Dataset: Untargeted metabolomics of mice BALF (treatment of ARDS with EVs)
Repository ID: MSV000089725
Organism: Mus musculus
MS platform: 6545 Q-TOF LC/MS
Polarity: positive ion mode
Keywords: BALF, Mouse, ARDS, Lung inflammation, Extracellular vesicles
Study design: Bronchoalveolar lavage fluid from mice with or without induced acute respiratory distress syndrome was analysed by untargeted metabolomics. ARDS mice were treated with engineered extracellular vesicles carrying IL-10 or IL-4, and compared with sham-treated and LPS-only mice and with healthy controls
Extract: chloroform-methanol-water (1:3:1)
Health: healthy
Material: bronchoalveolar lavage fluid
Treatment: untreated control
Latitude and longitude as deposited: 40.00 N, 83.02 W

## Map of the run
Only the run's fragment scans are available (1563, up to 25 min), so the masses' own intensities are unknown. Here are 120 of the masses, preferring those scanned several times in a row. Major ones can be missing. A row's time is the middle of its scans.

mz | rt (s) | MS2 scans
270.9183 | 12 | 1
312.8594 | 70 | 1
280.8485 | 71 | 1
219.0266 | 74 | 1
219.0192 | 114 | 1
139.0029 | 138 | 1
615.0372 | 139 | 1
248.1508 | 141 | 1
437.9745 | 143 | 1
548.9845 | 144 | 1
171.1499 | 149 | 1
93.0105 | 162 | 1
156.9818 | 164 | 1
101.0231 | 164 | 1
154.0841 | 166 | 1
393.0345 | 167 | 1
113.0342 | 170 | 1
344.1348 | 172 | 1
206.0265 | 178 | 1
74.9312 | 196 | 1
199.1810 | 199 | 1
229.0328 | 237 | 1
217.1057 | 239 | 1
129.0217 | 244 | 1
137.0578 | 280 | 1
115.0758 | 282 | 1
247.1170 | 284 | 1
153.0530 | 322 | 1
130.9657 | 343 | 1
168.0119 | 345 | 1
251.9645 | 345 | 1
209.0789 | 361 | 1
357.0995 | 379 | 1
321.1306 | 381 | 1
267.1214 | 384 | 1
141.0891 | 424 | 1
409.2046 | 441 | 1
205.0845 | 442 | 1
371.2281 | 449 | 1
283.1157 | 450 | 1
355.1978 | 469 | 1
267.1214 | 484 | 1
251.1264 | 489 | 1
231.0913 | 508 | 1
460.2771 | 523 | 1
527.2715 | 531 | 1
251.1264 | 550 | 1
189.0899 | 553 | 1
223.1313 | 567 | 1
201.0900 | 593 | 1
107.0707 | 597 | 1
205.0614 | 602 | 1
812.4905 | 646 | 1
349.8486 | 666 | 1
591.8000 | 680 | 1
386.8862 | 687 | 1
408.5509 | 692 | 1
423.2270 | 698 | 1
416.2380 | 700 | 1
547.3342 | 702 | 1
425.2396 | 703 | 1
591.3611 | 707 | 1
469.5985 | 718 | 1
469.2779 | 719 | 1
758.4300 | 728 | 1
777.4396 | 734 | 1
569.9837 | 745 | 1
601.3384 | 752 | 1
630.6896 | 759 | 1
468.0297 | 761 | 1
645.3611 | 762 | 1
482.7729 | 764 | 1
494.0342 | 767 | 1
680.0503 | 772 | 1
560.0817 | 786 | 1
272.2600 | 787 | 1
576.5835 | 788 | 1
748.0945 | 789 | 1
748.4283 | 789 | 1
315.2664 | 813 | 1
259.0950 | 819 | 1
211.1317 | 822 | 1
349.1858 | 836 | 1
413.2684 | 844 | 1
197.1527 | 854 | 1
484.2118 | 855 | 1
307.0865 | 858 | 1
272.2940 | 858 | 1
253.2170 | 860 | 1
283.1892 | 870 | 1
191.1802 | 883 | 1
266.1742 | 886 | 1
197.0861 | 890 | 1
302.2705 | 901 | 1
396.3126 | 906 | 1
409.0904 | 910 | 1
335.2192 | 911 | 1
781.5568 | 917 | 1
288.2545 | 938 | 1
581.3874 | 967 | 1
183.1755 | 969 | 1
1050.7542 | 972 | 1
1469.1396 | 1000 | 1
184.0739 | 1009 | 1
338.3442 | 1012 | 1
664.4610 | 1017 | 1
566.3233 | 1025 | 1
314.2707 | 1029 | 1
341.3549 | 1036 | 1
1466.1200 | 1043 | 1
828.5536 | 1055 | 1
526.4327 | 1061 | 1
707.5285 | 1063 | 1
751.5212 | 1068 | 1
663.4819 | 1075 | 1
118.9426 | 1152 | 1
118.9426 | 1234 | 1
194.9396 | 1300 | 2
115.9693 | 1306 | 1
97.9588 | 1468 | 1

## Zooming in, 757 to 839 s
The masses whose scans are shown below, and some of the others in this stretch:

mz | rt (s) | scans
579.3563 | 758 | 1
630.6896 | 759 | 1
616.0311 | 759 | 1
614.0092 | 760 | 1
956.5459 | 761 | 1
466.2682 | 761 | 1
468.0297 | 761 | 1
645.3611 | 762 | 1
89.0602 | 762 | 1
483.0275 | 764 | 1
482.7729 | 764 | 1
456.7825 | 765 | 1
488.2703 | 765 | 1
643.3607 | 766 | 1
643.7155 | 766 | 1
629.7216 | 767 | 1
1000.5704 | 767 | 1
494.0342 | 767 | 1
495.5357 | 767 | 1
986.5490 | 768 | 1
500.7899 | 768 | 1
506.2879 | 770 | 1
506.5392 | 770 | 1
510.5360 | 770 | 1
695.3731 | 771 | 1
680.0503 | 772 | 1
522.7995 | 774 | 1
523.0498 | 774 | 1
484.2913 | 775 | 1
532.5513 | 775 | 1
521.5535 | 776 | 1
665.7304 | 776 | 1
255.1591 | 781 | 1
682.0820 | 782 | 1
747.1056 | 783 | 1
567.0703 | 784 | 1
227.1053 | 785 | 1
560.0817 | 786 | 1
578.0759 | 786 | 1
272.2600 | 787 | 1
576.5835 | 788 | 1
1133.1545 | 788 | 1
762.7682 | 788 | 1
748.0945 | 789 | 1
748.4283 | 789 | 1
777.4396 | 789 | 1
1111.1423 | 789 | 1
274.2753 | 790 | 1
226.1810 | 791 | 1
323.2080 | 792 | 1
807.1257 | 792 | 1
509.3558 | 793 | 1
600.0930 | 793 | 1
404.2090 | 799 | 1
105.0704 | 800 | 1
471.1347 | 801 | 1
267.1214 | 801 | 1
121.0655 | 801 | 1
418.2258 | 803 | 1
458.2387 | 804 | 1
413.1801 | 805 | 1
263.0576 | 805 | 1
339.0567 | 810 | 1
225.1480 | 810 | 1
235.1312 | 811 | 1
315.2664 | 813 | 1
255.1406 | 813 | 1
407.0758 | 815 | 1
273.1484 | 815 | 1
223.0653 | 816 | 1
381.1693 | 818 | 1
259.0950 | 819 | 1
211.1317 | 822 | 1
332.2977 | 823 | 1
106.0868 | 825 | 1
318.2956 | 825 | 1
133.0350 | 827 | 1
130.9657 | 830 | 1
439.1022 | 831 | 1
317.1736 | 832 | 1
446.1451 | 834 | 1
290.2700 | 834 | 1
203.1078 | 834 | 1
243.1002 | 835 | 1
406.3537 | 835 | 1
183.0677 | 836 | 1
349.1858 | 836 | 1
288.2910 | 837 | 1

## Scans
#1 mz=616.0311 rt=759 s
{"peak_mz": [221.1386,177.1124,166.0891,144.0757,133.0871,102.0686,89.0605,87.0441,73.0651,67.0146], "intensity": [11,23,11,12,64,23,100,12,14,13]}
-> No annotation.

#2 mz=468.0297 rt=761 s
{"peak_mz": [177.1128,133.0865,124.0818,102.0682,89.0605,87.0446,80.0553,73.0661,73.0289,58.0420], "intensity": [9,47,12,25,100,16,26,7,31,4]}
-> Not annotated.

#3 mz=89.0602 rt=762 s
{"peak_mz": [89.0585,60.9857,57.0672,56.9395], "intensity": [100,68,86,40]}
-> Best ion formula, uncertain: C4H9O2+. Some main peaks are unassigned, so the spectrum may be mixed.

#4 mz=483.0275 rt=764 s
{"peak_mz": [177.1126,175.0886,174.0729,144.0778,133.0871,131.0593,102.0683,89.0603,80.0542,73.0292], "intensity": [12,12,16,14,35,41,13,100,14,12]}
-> Unknown.

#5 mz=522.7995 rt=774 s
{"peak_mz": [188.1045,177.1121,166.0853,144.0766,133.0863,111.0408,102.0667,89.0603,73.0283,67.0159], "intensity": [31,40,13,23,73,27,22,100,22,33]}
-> No confident match or formula.

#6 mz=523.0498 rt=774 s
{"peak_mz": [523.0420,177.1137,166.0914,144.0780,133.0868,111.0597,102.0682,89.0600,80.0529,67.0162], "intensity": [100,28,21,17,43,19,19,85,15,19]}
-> No confident match or formula.

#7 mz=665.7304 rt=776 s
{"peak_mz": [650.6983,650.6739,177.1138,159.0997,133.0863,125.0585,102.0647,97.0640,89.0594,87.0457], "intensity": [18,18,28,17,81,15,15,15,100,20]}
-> Not annotated.

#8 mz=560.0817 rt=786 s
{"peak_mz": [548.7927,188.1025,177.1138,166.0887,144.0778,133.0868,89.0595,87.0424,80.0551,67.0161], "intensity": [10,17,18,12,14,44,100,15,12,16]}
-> Unknown.

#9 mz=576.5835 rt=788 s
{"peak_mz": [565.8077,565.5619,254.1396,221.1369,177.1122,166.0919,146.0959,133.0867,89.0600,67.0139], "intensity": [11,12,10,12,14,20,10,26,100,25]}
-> No confident match or formula.

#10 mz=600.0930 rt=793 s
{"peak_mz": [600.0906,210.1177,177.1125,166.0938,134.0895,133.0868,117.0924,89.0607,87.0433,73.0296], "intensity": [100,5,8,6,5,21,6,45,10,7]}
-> Not annotated.

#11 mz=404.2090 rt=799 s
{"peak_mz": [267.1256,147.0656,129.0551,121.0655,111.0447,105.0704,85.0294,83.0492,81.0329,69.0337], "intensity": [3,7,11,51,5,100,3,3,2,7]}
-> Likely formula C22H26O6 ([M+NH4]+, ion C22H30NO6+).
Possible structures for C22H26O6 [M+NH4]+ (probability):
  Cc1ccc(C2OC3COC(c4ccc(C)cc4)OC3C(C(O)CO)O2)cc1 (0.38)
  Cc1ccc(C2OCC(C(O)C(O)C3COC(c4ccc(C)cc4)O3)O2)cc1 (0.09)
  Cc1ccccc1C1OC2COC(c3ccccc3C)OC2C(C(O)CO)O1 (0.04)
  Cc1ccc(C2OCC(C3OC(c4ccc(C)cc4)OC3C(O)CO)O2)cc1 (0.03)
  none of these (0.46)

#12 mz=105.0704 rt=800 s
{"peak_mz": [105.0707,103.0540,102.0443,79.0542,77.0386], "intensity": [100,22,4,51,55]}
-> Composition C8H9+; not identified further.

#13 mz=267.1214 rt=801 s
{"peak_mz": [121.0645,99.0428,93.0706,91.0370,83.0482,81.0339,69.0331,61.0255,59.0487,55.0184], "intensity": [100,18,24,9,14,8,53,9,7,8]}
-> Composition C14H19O5+; not identified further.
Possible structures for C14H20O6 [M+H-H2O]+ (probability):
  Cc1ccc(C2OC(CO)C(O)C(C(O)CO)O2)cc1 (0.06)
  Cc1ccc(C2OCC(O)C(C(O)C(O)CO)O2)cc1 (0.06)
  none of these (0.88)

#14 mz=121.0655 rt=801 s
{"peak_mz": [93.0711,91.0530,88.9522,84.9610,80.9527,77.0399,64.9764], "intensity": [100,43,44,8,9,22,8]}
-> Best ion formula, uncertain: C8H9O+. This scan alone may not settle the call.

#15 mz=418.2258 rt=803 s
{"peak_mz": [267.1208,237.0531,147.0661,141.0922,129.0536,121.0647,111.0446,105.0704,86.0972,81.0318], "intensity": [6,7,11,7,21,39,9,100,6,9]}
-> Best ion formula, uncertain: C23H32NO6+. This scan alone may not settle the call.

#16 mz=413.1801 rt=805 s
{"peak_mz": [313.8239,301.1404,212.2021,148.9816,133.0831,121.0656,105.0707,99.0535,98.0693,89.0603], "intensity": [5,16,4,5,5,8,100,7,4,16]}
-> Not annotated.

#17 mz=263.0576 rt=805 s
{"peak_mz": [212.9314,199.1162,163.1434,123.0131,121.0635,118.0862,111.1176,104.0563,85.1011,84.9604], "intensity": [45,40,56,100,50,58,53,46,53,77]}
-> No annotation.

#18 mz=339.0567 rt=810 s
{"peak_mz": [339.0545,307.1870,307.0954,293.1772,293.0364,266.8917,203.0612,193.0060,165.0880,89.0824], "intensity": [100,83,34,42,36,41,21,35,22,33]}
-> No annotation.

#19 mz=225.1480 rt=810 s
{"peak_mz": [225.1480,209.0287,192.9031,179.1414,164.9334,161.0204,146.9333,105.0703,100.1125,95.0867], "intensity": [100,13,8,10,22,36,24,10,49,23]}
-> Losses from the precursor: CH2O2 to 179.1414.

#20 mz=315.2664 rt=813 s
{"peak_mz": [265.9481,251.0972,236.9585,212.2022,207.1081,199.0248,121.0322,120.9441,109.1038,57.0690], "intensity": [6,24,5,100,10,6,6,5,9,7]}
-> Best ion formula, uncertain: C17H35N2O3+.

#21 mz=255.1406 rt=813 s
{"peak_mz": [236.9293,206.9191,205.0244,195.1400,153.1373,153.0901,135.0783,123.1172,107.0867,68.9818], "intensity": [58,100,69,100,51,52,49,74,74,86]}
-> Not annotated.

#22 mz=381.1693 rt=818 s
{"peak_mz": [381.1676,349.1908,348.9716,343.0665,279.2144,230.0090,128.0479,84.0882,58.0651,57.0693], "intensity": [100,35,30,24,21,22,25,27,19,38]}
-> Unknown.

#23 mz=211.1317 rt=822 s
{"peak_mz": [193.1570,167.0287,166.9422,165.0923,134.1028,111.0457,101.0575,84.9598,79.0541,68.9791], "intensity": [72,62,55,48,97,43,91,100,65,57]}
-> Unassigned.

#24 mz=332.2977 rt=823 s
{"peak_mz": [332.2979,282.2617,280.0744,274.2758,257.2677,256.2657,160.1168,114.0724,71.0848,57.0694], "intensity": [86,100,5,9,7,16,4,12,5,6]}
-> No annotation.

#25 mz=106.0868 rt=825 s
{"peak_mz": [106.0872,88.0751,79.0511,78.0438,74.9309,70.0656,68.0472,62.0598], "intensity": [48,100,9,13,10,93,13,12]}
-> [M+H]+ of C4H11NO2, probably Diethanolamine, OCCNCCO. Class: Organonitrogen compounds.
Possible structures for C4H11NO2 [M+H]+ (probability):
  Diethanolamine, OCCNCCO (0.89)
  none of these (0.11)

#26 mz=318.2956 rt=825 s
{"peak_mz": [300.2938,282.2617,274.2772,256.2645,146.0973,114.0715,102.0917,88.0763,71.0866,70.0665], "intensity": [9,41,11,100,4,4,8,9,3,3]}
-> Unassigned.

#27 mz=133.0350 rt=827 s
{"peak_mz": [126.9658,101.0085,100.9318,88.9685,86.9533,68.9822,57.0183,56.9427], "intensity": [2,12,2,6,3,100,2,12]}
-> Likely magnesium adduct ion: MgC3H9O4+.

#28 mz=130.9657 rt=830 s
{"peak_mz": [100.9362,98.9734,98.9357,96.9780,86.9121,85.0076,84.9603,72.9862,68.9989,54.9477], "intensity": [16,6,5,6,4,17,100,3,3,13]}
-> Likely inorganic or metal-containing ion.

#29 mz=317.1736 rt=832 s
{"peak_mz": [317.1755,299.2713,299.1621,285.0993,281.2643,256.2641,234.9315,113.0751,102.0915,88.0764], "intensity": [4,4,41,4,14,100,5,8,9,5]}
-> Losses from the precursor: H2O to 299.1621.

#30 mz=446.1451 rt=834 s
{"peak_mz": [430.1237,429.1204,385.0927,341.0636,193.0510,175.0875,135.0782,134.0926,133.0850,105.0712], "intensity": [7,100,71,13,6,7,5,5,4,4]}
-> Candidate ion formulas, none certain: C19H26N3NaO6P+, score 0.89. Top candidate: [M+Na]+ of C19H26N3O6P.

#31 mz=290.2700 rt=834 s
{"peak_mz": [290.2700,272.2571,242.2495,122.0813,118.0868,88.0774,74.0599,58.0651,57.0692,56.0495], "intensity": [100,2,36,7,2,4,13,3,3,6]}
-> [M+H]+ of C16H35NO3; a weak lead is N,N-bis(2-hydroxyethyl)dodecan-1-amine oxide, CCCCCCCCCCCC[N+]([O-])(CCO)CCO or something close to it. Class: Organonitrogen compounds.
Possible structures for C16H35NO3 [M+H]+ (probability):
  N,N-bis(2-hydroxyethyl)dodecan-1-amine oxide, CCCCCCCCCCCC[N+]([O-])(CCO)CCO (0.49)
  none of these (0.51)

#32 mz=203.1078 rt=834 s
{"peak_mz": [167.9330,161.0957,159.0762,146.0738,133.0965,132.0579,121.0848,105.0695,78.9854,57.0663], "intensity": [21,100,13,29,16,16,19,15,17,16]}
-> Best ion formula, uncertain: C13H15O2+.
Possible structures for C13H14O2 [M+H]+ (probability):
  octadecanoyl-[ACP], C=C(C)C1Cc2cc(C(C)=O)ccc2O1 (0.15)
  none of these (0.85)

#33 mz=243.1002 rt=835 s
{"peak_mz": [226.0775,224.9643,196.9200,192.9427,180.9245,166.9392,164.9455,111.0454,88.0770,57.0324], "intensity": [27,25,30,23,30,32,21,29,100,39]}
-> Composition C13H16NaO3+; not identified further. Another ion of the same compound would help confirm this. Some main peaks are unassigned, so the spectrum may be mixed.

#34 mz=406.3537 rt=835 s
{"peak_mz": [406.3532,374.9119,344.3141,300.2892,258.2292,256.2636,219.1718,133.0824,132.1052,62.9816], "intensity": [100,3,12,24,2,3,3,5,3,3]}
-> Best ion formula, uncertain: C22H48NO5+.

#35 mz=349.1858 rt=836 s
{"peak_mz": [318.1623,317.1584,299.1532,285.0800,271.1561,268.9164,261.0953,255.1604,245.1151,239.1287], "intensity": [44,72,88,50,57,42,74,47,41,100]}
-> Losses from the precursor: CH4O to 317.1584.

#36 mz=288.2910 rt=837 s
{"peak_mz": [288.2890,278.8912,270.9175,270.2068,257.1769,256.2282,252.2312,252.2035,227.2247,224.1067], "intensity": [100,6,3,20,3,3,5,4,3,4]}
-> Composition C17H38NO2+; not identified further. This scan alone may not settle the call.

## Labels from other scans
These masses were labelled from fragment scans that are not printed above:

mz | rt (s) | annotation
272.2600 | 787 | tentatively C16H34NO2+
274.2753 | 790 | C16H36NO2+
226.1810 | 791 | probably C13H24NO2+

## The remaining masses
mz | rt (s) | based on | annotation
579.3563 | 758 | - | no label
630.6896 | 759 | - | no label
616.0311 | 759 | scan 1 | no label
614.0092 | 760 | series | likely a PEG-type polymer or detergent, in a series with steps of C2H4O
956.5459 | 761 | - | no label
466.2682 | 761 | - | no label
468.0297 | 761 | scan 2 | no label
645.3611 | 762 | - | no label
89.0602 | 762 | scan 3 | tentatively C4H9O2+ (the spectrum may be mixed)
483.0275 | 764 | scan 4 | no label
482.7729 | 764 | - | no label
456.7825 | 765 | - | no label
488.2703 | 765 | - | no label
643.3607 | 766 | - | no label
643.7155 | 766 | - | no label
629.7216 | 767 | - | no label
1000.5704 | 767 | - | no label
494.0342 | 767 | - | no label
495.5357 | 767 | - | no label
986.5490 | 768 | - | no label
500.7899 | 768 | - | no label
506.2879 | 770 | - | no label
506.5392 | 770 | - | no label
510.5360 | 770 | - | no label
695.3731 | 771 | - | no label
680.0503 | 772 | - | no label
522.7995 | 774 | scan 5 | no label
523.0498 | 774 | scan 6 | no label
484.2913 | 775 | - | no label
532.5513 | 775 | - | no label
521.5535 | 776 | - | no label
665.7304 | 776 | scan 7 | no label
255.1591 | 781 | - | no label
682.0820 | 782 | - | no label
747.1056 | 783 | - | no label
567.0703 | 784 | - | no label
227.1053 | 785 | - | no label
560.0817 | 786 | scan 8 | no label
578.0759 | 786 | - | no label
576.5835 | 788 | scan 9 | no label
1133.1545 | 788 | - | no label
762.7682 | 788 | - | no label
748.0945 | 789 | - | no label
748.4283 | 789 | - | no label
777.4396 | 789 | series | likely a PEG-type polymer or detergent, in a series with steps of C2H4O
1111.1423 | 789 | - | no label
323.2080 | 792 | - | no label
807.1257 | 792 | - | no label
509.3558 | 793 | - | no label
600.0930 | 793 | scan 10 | no label
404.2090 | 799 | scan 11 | probably C22H26O6 [M+NH4]+
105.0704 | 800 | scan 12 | C8H9+
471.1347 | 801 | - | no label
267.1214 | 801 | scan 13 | C14H19O5+
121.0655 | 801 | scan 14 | tentatively C8H9O+
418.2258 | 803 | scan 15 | tentatively C23H32NO6+
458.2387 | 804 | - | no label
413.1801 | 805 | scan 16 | no label
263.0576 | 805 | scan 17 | no label
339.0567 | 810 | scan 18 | no label
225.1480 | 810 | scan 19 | no label
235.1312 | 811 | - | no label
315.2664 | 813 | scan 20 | tentatively C17H35N2O3+
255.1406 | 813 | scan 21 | no label
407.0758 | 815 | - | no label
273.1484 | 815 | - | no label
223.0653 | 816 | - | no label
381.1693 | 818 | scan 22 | no label
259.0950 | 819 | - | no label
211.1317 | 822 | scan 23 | no label
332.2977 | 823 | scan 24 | no label
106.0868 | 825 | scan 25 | likely Diethanolamine, C4H11NO2 [M+H]+, usually a lab contaminant
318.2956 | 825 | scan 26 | no label
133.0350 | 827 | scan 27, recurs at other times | probably a magnesium adduct ion (perhaps background, or a peak's tail)
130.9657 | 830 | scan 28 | probably an inorganic or metal-containing ion
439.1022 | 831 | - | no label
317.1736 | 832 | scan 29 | no label
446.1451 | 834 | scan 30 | no label
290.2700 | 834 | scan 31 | tentatively N,N-bis(2-hydroxyethyl)dodecan-1-amine oxide or an isomer, C16H35NO3 [M+H]+, usually a lab contaminant
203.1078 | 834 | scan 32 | tentatively C13H15O2+
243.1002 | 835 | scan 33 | probably C13H16NaO3+ (the spectrum may be mixed)
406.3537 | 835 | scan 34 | tentatively C22H48NO5+
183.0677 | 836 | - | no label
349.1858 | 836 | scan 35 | no label
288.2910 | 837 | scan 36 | probably C17H38NO2+